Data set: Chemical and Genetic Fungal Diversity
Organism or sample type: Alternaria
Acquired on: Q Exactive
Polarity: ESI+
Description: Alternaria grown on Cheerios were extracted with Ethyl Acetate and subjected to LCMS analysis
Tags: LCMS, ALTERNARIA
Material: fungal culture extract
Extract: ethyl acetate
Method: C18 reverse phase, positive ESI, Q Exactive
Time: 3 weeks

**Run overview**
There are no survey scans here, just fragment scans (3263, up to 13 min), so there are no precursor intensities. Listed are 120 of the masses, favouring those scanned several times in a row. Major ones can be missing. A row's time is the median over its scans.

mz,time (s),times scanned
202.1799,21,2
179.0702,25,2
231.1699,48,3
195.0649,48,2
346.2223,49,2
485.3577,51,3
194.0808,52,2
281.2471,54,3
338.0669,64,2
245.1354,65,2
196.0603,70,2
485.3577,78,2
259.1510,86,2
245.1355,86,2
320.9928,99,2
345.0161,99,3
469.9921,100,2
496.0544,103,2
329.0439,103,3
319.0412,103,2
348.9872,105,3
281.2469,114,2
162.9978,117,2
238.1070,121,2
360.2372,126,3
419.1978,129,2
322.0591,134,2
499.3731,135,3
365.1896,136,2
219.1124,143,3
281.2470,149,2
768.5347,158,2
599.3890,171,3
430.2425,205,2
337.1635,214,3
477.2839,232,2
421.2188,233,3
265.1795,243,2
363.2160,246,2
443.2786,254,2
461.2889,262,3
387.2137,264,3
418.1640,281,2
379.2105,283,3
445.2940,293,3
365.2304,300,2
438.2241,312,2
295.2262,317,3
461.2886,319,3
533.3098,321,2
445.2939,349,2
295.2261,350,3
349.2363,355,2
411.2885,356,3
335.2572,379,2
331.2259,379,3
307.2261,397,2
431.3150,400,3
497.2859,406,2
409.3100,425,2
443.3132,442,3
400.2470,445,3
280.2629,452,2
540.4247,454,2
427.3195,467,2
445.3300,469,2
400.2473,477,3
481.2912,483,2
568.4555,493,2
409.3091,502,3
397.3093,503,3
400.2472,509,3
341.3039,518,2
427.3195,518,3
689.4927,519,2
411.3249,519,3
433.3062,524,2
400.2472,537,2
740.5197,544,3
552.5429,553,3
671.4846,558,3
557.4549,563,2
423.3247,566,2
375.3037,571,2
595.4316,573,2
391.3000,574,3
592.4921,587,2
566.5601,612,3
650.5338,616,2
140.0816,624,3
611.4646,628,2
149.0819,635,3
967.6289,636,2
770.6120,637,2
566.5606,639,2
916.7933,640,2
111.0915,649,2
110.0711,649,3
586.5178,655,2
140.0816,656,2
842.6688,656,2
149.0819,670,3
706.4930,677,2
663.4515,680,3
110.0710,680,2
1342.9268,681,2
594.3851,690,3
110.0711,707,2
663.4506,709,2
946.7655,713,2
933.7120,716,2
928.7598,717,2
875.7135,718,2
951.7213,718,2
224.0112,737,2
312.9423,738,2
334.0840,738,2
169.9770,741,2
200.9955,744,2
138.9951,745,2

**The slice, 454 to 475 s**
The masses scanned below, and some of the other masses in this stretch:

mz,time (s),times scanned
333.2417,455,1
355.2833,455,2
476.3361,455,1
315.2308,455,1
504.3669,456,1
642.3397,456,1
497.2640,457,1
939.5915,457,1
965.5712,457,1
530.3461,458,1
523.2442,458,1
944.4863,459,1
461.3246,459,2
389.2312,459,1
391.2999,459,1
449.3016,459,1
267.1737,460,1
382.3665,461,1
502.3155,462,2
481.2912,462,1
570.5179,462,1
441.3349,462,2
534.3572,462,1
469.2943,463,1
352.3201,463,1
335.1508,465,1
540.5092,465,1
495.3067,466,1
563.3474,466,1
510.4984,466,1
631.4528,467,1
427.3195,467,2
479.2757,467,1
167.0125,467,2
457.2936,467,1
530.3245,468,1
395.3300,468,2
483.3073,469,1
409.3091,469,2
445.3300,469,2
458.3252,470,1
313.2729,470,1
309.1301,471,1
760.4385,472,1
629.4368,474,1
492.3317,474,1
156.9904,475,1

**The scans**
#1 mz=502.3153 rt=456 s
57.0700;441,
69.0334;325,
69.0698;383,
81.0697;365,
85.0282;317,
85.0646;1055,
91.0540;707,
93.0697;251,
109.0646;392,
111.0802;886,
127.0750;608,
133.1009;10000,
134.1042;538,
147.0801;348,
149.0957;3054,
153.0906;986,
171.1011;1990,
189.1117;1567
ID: [M+NH4]+ of C29H40O6; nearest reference CCCc1ccc(C2OC(C(O)CO)C3OC(c4ccc(CCC)cc4)OC(CCC)C3O2)cc1, or a close isomer.
Peak assignments:
  m/z 189.1117 C9H17O4+
  m/z 171.1011 C9H15O3+
  m/z 153.0906 C9H13O2+
  m/z 149.0957 C10H13O+
  m/z 147.0801 C10H11O+
  m/z 133.1009 C10H13+
  m/z 109.0646 C7H9O+
  m/z 91.0540 C7H7+
  m/z 85.0646 C5H9O+

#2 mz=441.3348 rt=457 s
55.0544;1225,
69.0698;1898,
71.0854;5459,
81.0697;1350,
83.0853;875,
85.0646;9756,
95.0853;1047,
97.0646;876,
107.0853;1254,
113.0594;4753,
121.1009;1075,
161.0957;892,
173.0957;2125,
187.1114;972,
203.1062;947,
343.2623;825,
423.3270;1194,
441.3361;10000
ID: Composition C29H45O3+; not identified further. Estimated probability 0.93.
Peak assignments:
  m/z 441.3361 C29H45O3+ (precursor)
  m/z 343.2623 C23H35O2+ (C6H10O lost)
  m/z 203.1062 C13H15O2+
  m/z 187.1114 C13H15O+
  m/z 173.0957 C12H13O+
  m/z 161.0957 C11H13O+
  m/z 113.0594 C6H9O2+
  m/z 107.0853 C8H11+
  m/z 97.0646 C6H9O+
  m/z 95.0853 C7H11+
  m/z 85.0646 C5H9O+
  m/z 83.0853 C6H11+
  m/z 81.0697 C6H9+
  m/z 71.0854 C5H11+
  m/z 69.0698 C5H9+
  m/z 55.0544 C4H7+

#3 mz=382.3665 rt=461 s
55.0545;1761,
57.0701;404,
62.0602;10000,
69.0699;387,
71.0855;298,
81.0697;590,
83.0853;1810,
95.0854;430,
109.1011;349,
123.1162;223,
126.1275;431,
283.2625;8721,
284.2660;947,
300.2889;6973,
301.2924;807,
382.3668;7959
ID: Lipid: NAE 22:1 (C24H47NO2, [M+H]+).
Peak assignments:
  m/z 382.3668 C24H48NO2+ (precursor)
  m/z 300.2889 C18H38NO2+ (C6H10 lost)
  m/z 283.2625 C18H35O2+ (C6H13N lost)
  m/z 126.1275 C8H16N+
  m/z 95.0854 C7H11+
  m/z 83.0853 C6H11+
  m/z 81.0697 C6H9+
  m/z 62.0602 C2H8NO+
  m/z 57.0701 C4H9+
  m/z 55.0545 C4H7+

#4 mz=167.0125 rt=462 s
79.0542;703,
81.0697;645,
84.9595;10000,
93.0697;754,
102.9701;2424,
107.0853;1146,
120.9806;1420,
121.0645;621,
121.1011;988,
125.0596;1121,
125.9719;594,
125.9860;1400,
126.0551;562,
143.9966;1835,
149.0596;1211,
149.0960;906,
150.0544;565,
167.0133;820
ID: Tentative composition C11H3O2+. May be an in-source fragment. Much of the strong signal is not assigned to this ion.

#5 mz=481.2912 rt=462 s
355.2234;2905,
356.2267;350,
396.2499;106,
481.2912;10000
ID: Likely formula C28H42O5 ([M+Na]+, ion C28H42NaO5+). Estimated probability 0.84.
Peak assignments:
  m/z 481.2912 C28H42NaO5+ (precursor)
  m/z 355.2234 C21H32NaO3+

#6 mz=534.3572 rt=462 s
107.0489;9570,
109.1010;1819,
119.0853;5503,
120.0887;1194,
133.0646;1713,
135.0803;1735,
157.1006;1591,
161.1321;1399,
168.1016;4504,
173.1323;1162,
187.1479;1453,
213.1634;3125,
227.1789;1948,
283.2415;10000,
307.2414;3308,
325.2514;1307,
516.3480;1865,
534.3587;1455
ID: Level 4: C34H48NO4+.
Peak assignments:
  m/z 534.3587 C34H48NO4+ (precursor)
  m/z 516.3480 C34H46NO3+ (H2O lost)
  m/z 325.2514 C23H33O+
  m/z 307.2414 C23H31+
  m/z 283.2415 C21H31+
  m/z 227.1789 C17H23+
  m/z 213.1634 C16H21+
  m/z 187.1479 C14H19+
  m/z 173.1323 C13H17+
  m/z 168.1016 C9H14NO2+
  m/z 161.1321 C12H17+
  m/z 157.1006 C12H13+
  m/z 135.0803 C9H11O+
  m/z 133.0646 C9H9O+
  m/z 119.0853 C9H11+
  m/z 109.1010 C8H13+
  m/z 107.0489 C7H7O+

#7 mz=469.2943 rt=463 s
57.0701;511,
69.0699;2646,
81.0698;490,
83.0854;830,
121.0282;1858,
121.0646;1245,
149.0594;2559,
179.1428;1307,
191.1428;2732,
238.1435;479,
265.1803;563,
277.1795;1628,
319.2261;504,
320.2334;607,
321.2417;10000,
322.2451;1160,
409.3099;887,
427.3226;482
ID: Tentative composition C29H41O5+. Estimated probability 0.83.
Peak assignments:
  m/z 321.2417 C20H33O3+
  m/z 319.2261 C20H31O3+
  m/z 277.1795 C17H25O3+
  m/z 265.1803 C16H25O3+
  m/z 191.1428 C13H19O+
  m/z 179.1428 C12H19O+
  m/z 149.0594 C9H9O2+
  m/z 121.0646 C8H9O+
  m/z 121.0282 C7H5O2+
  m/z 83.0854 C6H11+
  m/z 81.0698 C6H9+
  m/z 69.0699 C5H9+
  m/z 57.0701 C4H9+

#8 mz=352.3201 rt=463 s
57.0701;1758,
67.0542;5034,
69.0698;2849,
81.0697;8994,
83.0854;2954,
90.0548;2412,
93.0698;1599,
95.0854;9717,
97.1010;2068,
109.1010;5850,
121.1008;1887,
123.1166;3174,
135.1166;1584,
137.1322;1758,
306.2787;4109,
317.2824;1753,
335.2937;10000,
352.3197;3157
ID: Composition C22H42NO2+; not identified further. Estimated probability 1.00.
Peak assignments:
  m/z 352.3197 C22H42NO2+ (precursor)
  m/z 335.2937 C22H39O2+ (NH3 lost)
  m/z 317.2824 C22H37O+ (H2O + NH3 lost)
  m/z 306.2787 C20H36NO+ (C2H6O lost)
  m/z 137.1322 C10H17+
  m/z 135.1166 C10H15+
  m/z 123.1166 C9H15+
  m/z 109.1010 C8H13+
  m/z 97.1010 C7H13+
  m/z 95.0854 C7H11+
  m/z 93.0698 C7H9+
  m/z 83.0854 C6H11+
  m/z 81.0697 C6H9+
  m/z 69.0698 C5H9+
  m/z 67.0542 C5H7+
  m/z 57.0701 C4H9+

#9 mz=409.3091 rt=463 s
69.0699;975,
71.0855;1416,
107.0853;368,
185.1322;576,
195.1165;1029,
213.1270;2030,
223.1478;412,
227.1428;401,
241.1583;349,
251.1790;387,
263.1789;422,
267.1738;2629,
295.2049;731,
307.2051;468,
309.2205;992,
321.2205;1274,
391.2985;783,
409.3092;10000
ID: Tentative composition C28H41O2+. A better scan would help confirm this. Estimated probability 0.79.
Peak assignments:
  m/z 409.3092 C28H41O2+ (precursor)
  m/z 391.2985 C28H39O+ (H2O lost)
  m/z 321.2205 C23H29O+ (C5H12O lost)
  m/z 309.2205 C22H29O+
  m/z 307.2051 C22H27O+
  m/z 295.2049 C21H27O+
  m/z 267.1738 C19H23O+
  m/z 263.1789 C20H23+
  m/z 251.1790 C19H23+
  m/z 241.1583 C17H21O+
  m/z 227.1428 C16H19O+
  m/z 223.1478 C17H19+
  m/z 213.1270 C15H17O+
  m/z 195.1165 C15H15+
  m/z 185.1322 C14H17+
  m/z 107.0853 C8H11+
  m/z 71.0855 C5H11+
  m/z 69.0699 C5H9+

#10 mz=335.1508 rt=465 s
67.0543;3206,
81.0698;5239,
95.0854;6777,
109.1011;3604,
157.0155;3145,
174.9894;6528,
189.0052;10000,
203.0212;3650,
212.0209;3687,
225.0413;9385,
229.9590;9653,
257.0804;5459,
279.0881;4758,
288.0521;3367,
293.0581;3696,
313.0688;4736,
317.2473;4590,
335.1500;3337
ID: Mass differences fit C4H8 to 279.0881. By mass alone: 109.1011 C8H13+, 95.0854 C7H11+, 81.0698 C6H9+, 67.0543 C5H7+.

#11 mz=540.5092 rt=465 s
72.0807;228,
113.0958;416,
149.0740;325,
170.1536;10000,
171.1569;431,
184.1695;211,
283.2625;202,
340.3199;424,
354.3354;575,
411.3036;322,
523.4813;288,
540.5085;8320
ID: Tentative composition C32H66N3O3+. Estimated probability 0.61.
Peak assignments:
  m/z 540.5085 C32H66N3O3+ (precursor)
  m/z 354.3354 C22H44NO2+
  m/z 340.3199 C21H42NO2+
  m/z 170.1536 C10H20NO+
  m/z 113.0958 C7H13O+

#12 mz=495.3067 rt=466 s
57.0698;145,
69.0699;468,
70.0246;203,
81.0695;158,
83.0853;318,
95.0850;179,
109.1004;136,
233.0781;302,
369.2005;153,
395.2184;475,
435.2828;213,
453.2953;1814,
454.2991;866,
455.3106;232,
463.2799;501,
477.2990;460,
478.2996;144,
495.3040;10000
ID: Mass differences fit CH4O to 463.2799, C2H2O to 453.2953. By mass alone: 109.1004 C8H13+, 95.0850 C7H11+, 83.0853 C6H11+, 81.0695 C6H9+, 69.0699 C5H9+, 57.0698 C4H9+.

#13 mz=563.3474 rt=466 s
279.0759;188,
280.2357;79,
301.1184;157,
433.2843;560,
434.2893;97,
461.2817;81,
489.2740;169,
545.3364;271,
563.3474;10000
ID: Likely formula C29H52N2O5S ([M+Na]+, ion C29H52N2NaO5S+). Estimated probability 0.87.
Chance of each structure for C29H52N2O5S [M+Na]+:
  0.21 CCCCCC=CCC=CCCCCCCCC(=O)SCCNC(=O)CCNC(=O)C(O)C(C)(C)CO (in silico)
  0.79 something else
Peak assignments:
  m/z 563.3474 C29H52N2NaO5S+ (precursor)
  m/z 545.3364 C29H50N2NaO4S+ (H2O lost)
  m/z 489.2740 C25H42N2NaO4S+ (C4H10O lost)
  m/z 461.2817 C26H41N2O3S+
  m/z 433.2843 C23H42N2NaO2S+

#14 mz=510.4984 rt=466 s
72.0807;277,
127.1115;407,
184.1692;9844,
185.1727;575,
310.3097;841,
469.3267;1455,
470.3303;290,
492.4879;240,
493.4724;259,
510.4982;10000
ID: Likely formula C31H63N3O2 ([M+H]+, ion C31H64N3O2+). Estimated probability 0.97.
Chance of each structure for C31H63N3O2 [M+H]+:
  0.20 CCCCCCCCCCCCCCCC(=O)NCCCCNCCCNC(=O)CCCCCCC (in silico)
  0.80 something else
Peak assignments:
  m/z 510.4982 C31H64N3O2+ (precursor)
  m/z 310.3097 C20H40NO+
  m/z 184.1692 C11H22NO+
  m/z 127.1115 C8H15O+

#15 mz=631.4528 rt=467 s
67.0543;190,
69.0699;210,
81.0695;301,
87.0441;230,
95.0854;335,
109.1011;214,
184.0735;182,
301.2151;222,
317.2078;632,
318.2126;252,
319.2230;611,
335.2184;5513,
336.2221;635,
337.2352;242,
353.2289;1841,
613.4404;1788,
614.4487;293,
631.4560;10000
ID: Likely formula C36H64O7 ([M+Na]+, ion C36H64NaO7+). Estimated probability 0.91.
Peak assignments:
  m/z 631.4560 C36H64NaO7+ (precursor)
  m/z 353.2289 C18H34NaO5+
  m/z 337.2352 C18H34NaO4+
  m/z 335.2184 C18H32NaO4+
  m/z 319.2230 C18H32NaO3+
  m/z 317.2078 C18H30NaO3+
  m/z 301.2151 C20H29O2+
  m/z 95.0854 C7H11+
  m/z 87.0441 C4H7O2+
  m/z 81.0695 C6H9+

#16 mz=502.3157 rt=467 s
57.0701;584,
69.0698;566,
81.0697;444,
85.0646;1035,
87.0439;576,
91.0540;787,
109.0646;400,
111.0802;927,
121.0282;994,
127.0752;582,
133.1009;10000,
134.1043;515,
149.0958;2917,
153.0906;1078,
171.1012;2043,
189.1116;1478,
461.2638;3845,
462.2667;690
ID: [M+NH4]+ of C29H40O6, probably CCCc1ccc(C2OC(C(O)CO)C3OC(c4ccc(CCC)cc4)OC(CCC)C3O2)cc1. Estimated probability 0.79.
Chance of each structure for C29H40O6 [M+NH4]+:
  0.79 CCCc1ccc(C2OC(C(O)CO)C3OC(c4ccc(CCC)cc4)OC(CCC)C3O2)cc1
  0.21 something else
Peak assignments:
  m/z 189.1116 C9H17O4+
  m/z 171.1012 C9H15O3+
  m/z 153.0906 C9H13O2+
  m/z 149.0958 C10H13O+
  m/z 133.1009 C10H13+
  m/z 127.0752 C7H11O2+
  m/z 121.0282 C7H5O2+
  m/z 111.0802 C7H11O+
  m/z 109.0646 C7H9O+
  m/z 91.0540 C7H7+ benzyl/tropylium
  m/z 87.0439 C4H7O2+
  m/z 85.0646 C5H9O+
  m/z 81.0697 C6H9+
  m/z 69.0698 C5H9+
  m/z 57.0701 C4H9+

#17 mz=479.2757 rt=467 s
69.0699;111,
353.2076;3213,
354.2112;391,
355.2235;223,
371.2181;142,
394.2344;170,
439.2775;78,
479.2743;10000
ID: Likely formula C28H40O5 ([M+Na]+, ion C28H40NaO5+). Estimated probability 0.71.
Peak assignments:
  m/z 479.2743 C28H40NaO5+ (precursor)
  m/z 371.2181 C21H32NaO4+
  m/z 355.2235 C21H32NaO3+
  m/z 353.2076 C21H30NaO3+

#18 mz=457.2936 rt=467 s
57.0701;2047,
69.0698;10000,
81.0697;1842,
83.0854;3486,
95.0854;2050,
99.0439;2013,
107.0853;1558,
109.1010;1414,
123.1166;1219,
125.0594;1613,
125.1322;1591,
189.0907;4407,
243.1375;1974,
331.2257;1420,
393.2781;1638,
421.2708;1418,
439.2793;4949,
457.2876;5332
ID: Mass differences fit CH2O2 + H2O to 393.2781. By mass alone: 125.1322 C9H17+, 125.0594 C7H9O2+, 123.1166 C9H15+, 109.1010 C8H13+, 107.0853 C8H11+, 99.0439 C5H7O2+, 95.0854 C7H11+, 83.0854 C6H11+, 81.0697 C6H9+, 69.0698 C5H9+, 57.0701 C4H9+.

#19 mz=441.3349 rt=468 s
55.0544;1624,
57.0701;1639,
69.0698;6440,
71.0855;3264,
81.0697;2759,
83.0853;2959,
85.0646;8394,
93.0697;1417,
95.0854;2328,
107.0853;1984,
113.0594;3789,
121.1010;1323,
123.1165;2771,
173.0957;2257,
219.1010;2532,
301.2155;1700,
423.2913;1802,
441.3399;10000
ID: Candidate ion formulas, none certain: C29H45O3+ 0.90. Under C29H45O3+: assigned product ions: 301.2155 C20H29O2+, 219.1010 C13H15O3+, 173.0957 C12H13O+, 123.1165 C9H15+, 113.0594 C6H9O2+, 107.0853 C8H11+, 95.0854 C7H11+, 93.0697 C7H9+, 85.0646 C5H9O+, 83.0853 C6H11+, 81.0697 C6H9+, 71.0855 C5H11+, 69.0698 C5H9+, 57.0701 C4H9+, 55.0544 C4H7+. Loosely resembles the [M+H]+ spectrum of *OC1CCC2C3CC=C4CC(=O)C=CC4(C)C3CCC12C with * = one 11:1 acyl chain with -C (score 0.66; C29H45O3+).

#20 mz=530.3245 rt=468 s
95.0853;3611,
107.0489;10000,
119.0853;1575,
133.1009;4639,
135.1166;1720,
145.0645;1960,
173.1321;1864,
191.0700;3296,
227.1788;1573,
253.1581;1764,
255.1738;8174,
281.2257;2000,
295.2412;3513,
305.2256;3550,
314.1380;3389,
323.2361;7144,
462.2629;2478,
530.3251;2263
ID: Likely formula C34H43NO4 ([M+H]+, ion C34H44NO4+). Estimated probability 0.80.
Peak assignments:
  m/z 530.3251 C34H44NO4+ (precursor)
  m/z 462.2629 C29H36NO4+ (C5H8 lost)
  m/z 323.2361 C23H31O+
  m/z 314.1380 C18H20NO4+
  m/z 305.2256 C23H29+
  m/z 295.2412 C22H31+
  m/z 281.2257 C21H29+
  m/z 255.1738 C18H23O+
  m/z 253.1581 C18H21O+
  m/z 227.1788 C17H23+
  m/z 191.0700 C11H11O3+
  m/z 173.1321 C13H17+
  m/z 145.0645 C10H9O+
  m/z 135.1166 C10H15+
  m/z 133.1009 C10H13+
  m/z 119.0853 C9H11+
  m/z 107.0489 C7H7O+
  m/z 95.0853 C7H11+

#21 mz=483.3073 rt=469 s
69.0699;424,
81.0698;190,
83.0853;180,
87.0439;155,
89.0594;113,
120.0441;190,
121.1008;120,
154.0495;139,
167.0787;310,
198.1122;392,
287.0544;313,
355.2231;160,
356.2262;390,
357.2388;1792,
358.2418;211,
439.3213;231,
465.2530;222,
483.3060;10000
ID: Composition C28H44NaO5+; not identified further. Another ion of the same compound would help confirm this. Estimated probability 0.97.
Peak assignments:
  m/z 483.3060 C28H44NaO5+ (precursor)
  m/z 357.2388 C21H34NaO3+
  m/z 355.2231 C21H32NaO3+
  m/z 87.0439 C4H7O2+
  m/z 83.0853 C6H11+
  m/z 81.0698 C6H9+
  m/z 69.0699 C5H9+

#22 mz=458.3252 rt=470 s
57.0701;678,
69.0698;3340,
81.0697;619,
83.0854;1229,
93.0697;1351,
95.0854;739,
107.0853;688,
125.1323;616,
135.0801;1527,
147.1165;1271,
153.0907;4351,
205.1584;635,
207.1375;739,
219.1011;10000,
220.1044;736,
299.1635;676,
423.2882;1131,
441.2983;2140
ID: Composition C28H44NO4+; not identified further. Estimated probability 0.99.
Peak assignments:
  m/z 441.2983 C28H41O4+ (NH3 lost)
  m/z 423.2882 C28H39O3+ (H2O + NH3 lost)
  m/z 299.1635 C19H23O3+
  m/z 219.1011 C13H15O3+
  m/z 207.1375 C13H19O2+
  m/z 205.1584 C14H21O+
  m/z 153.0907 C9H13O2+
  m/z 147.1165 C11H15+
  m/z 135.0801 C9H11O+
  m/z 125.1323 C9H17+
  m/z 107.0853 C8H11+
  m/z 95.0854 C7H11+
  m/z 93.0697 C7H9+
  m/z 83.0854 C6H11+
  m/z 81.0697 C6H9+
  m/z 69.0698 C5H9+
  m/z 57.0701 C4H9+

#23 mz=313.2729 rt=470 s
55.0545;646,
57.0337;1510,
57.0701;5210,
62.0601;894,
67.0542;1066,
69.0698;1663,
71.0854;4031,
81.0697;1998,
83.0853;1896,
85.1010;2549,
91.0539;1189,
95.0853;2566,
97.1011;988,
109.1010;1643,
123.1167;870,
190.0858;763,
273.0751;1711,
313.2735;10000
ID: Tentatively the lipid MG 16:0 (C19H38O4, [M+H-H2O]+). Estimated probability 0.69.
Peak assignments:
  m/z 313.2735 C19H37O3+ (precursor)
  m/z 123.1167 C9H15+
  m/z 109.1010 C8H13+
  m/z 97.1011 C7H13+
  m/z 95.0853 C7H11+
  m/z 91.0539 C7H7+
  m/z 85.1010 C6H13+
  m/z 83.0853 C6H11+
  m/z 81.0697 C6H9+
  m/z 71.0854 C5H11+
  m/z 69.0698 C5H9+
  m/z 67.0542 C5H7+
  m/z 57.0701 C4H9+
  m/z 57.0337 C3H5O+
  m/z 55.0545 C4H7+

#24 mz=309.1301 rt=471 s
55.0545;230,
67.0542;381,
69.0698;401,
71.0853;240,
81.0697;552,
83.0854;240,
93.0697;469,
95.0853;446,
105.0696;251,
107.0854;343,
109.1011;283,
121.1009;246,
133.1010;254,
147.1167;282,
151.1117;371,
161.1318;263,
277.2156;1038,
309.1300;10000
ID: Tentative composition C14H22NaO6+. A better scan would help confirm this. Estimated probability 0.73.
Peak assignments:
  m/z 309.1300 C14H22NaO6+ (precursor)
  m/z 161.1318 C12H17+
  m/z 151.1117 C10H15O+
  m/z 147.1167 C11H15+
  m/z 133.1010 C10H13+
  m/z 109.1011 C8H13+
  m/z 107.0854 C8H11+
  m/z 105.0696 C8H9+
  m/z 95.0853 C7H11+
  m/z 93.0697 C7H9+
  m/z 83.0854 C6H11+
  m/z 81.0697 C6H9+
  m/z 71.0853 C5H11+
  m/z 69.0698 C5H9+
  m/z 67.0542 C5H7+
  m/z 55.0545 C4H7+

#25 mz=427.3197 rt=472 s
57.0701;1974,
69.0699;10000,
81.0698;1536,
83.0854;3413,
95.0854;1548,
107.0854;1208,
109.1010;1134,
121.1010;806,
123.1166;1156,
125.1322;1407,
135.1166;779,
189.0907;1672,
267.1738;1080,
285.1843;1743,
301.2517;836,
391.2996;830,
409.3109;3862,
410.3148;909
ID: Likely formula C28H42O3 ([M+H]+, ion C28H43O3+). Estimated probability 0.82. Class: Steroids and steroid derivatives.
Chance of each structure for C28H42O3 [M+H]+:
  0.07 5,8-Epidioxyergosta-6,9(11),22-trien-3-ol, CC(C)C(C)C=CC(C)C1CCC2C34C=CC5(CC(O)CCC5(C)C3=CCC12C)OO4
  0.06 CC(C)C(C)C=CC(C)C1CCC2C3C(=O)C4OC45CC(O)CCC5(C)C3=CCC12C
  0.87 something else
Peak assignments:
  m/z 391.2996 C28H39O+ (2 H2O lost)
  m/z 301.2517 C21H33O+
  m/z 285.1843 C19H25O2+
  m/z 267.1738 C19H23O+
  m/z 189.0907 C12H13O2+
  m/z 135.1166 C10H15+
  m/z 125.1322 C9H17+
  m/z 123.1166 C9H15+
  m/z 109.1010 C8H13+
  m/z 107.0854 C8H11+
  m/z 95.0854 C7H11+
  m/z 83.0854 C6H11+
  m/z 81.0698 C6H9+
  m/z 69.0699 C5H9+
  m/z 57.0701 C4H9+

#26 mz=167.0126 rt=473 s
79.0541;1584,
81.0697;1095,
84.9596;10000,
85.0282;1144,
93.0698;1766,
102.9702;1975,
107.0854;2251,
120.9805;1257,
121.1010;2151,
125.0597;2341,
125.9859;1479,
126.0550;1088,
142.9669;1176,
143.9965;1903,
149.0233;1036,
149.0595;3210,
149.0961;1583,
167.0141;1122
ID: No confident match or formula.

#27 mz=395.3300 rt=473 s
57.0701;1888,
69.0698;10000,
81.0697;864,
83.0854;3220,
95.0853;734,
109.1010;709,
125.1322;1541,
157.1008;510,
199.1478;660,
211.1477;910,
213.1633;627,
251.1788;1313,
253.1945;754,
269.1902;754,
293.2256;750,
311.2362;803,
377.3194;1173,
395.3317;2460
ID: Likely formula C28H42O ([M+H]+, ion C28H43O+). Estimated probability 0.77.
Chance of each structure:
  0.34 CC(C)C(C)C=CC(C)C1CC=C2C3=C(CCC21C)C1(C)CCC(O)CC1=CC3 as [M+H]+
  0.14 Cerevisterol, CC(C)C(C)C=CC(C)C1CCC2C3=CC(O)C4(O)CC(O)CCC4(C)C3CCC21C as [M+H-2H2O]+
  0.52 something else
Peak assignments:
  m/z 395.3317 C28H43O+ (precursor)
  m/z 377.3194 C28H41+ (H2O lost)
  m/z 311.2362 C22H31O+ (C6H12 lost)
  m/z 293.2256 C22H29+
  m/z 269.1902 C19H25O+
  m/z 253.1945 C19H25+
  m/z 251.1788 C19H23+
  m/z 213.1633 C16H21+
  m/z 211.1477 C16H19+
  m/z 199.1478 C15H19+
  m/z 157.1008 C12H13+
  m/z 125.1322 C9H17+
  m/z 109.1010 C8H13+
  m/z 95.0853 C7H11+
  m/z 83.0854 C6H11+
  m/z 81.0697 C6H9+
  m/z 69.0698 C5H9+
  m/z 57.0701 C4H9+

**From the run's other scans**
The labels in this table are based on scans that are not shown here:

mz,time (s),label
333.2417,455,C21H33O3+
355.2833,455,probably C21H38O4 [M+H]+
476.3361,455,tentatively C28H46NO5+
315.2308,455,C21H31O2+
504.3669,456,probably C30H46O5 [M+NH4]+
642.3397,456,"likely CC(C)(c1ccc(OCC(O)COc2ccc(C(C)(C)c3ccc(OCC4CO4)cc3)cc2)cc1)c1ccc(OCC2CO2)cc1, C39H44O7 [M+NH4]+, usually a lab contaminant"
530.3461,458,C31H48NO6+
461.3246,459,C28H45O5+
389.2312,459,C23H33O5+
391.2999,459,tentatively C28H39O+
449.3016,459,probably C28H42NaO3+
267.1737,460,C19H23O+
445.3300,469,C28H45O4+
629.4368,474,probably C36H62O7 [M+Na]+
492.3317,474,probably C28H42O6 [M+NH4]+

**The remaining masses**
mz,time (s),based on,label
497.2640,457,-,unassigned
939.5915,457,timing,probably [2M+Na]+ of the molecule that gives 481.2912 (C28H42O5)
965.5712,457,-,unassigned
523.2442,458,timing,probably [M+K]+ of the molecule that gives 502.3155 (C29H40O6)
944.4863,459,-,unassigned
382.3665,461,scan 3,"NAE 22:1, C24H47NO2 [M+H]+"
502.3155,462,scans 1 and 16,"likely CCCc1ccc(C2OC(C(O)CO)C3OC(c4ccc(CCC)cc4)OC(CCC)C3O2)cc1, C29H40O6 [M+NH4]+"
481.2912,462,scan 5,probably C28H42O5 [M+Na]+
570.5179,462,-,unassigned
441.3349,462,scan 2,C29H45O3+
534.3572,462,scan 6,C34H48NO4+
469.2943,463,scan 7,tentatively C29H41O5+
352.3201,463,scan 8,C22H42NO2+
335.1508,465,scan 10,unassigned
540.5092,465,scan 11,tentatively C32H66N3O3+
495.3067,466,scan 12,unassigned
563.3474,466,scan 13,probably C29H52N2O5S [M+Na]+
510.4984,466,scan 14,probably C31H63N3O2 [M+H]+
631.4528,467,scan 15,probably C36H64O7 [M+Na]+
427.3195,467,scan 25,probably C28H42O3 [M+H]+
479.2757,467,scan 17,probably C28H40O5 [M+Na]+
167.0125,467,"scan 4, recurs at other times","tentatively C11H3O2+ (the spectrum may be mixed) (perhaps background, or a peak's tail)"
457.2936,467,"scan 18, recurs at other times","unassigned (perhaps background, or a peak's tail)"
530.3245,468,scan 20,probably C34H43NO4 [M+H]+
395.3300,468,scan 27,probably C28H42O [M+H]+
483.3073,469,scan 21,probably C28H44NaO5+
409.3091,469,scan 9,tentatively C28H41O2+
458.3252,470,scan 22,C28H44NO4+
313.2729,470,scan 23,"tentatively MG 16:0, C19H38O4 [M+H-H2O]+"
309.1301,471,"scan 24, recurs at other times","tentatively C14H22NaO6+ (perhaps background, or a peak's tail)"
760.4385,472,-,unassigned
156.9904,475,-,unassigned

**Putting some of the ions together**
- At 462 s, 2 masses probably come from one molecule, likely CCCc1ccc(C2OC(C(O)CO)C3OC(c4ccc(CCC)cc4)OC(CCC)C3O2)cc1 (C29H40O6): 502.3155 [M+NH4]+ and 523.2442 [M+K]+.
- At 462 s, 2 masses probably come from one molecule, C28H42O5: 481.2912 [M+Na]+ and 939.5915 [2M+Na]+.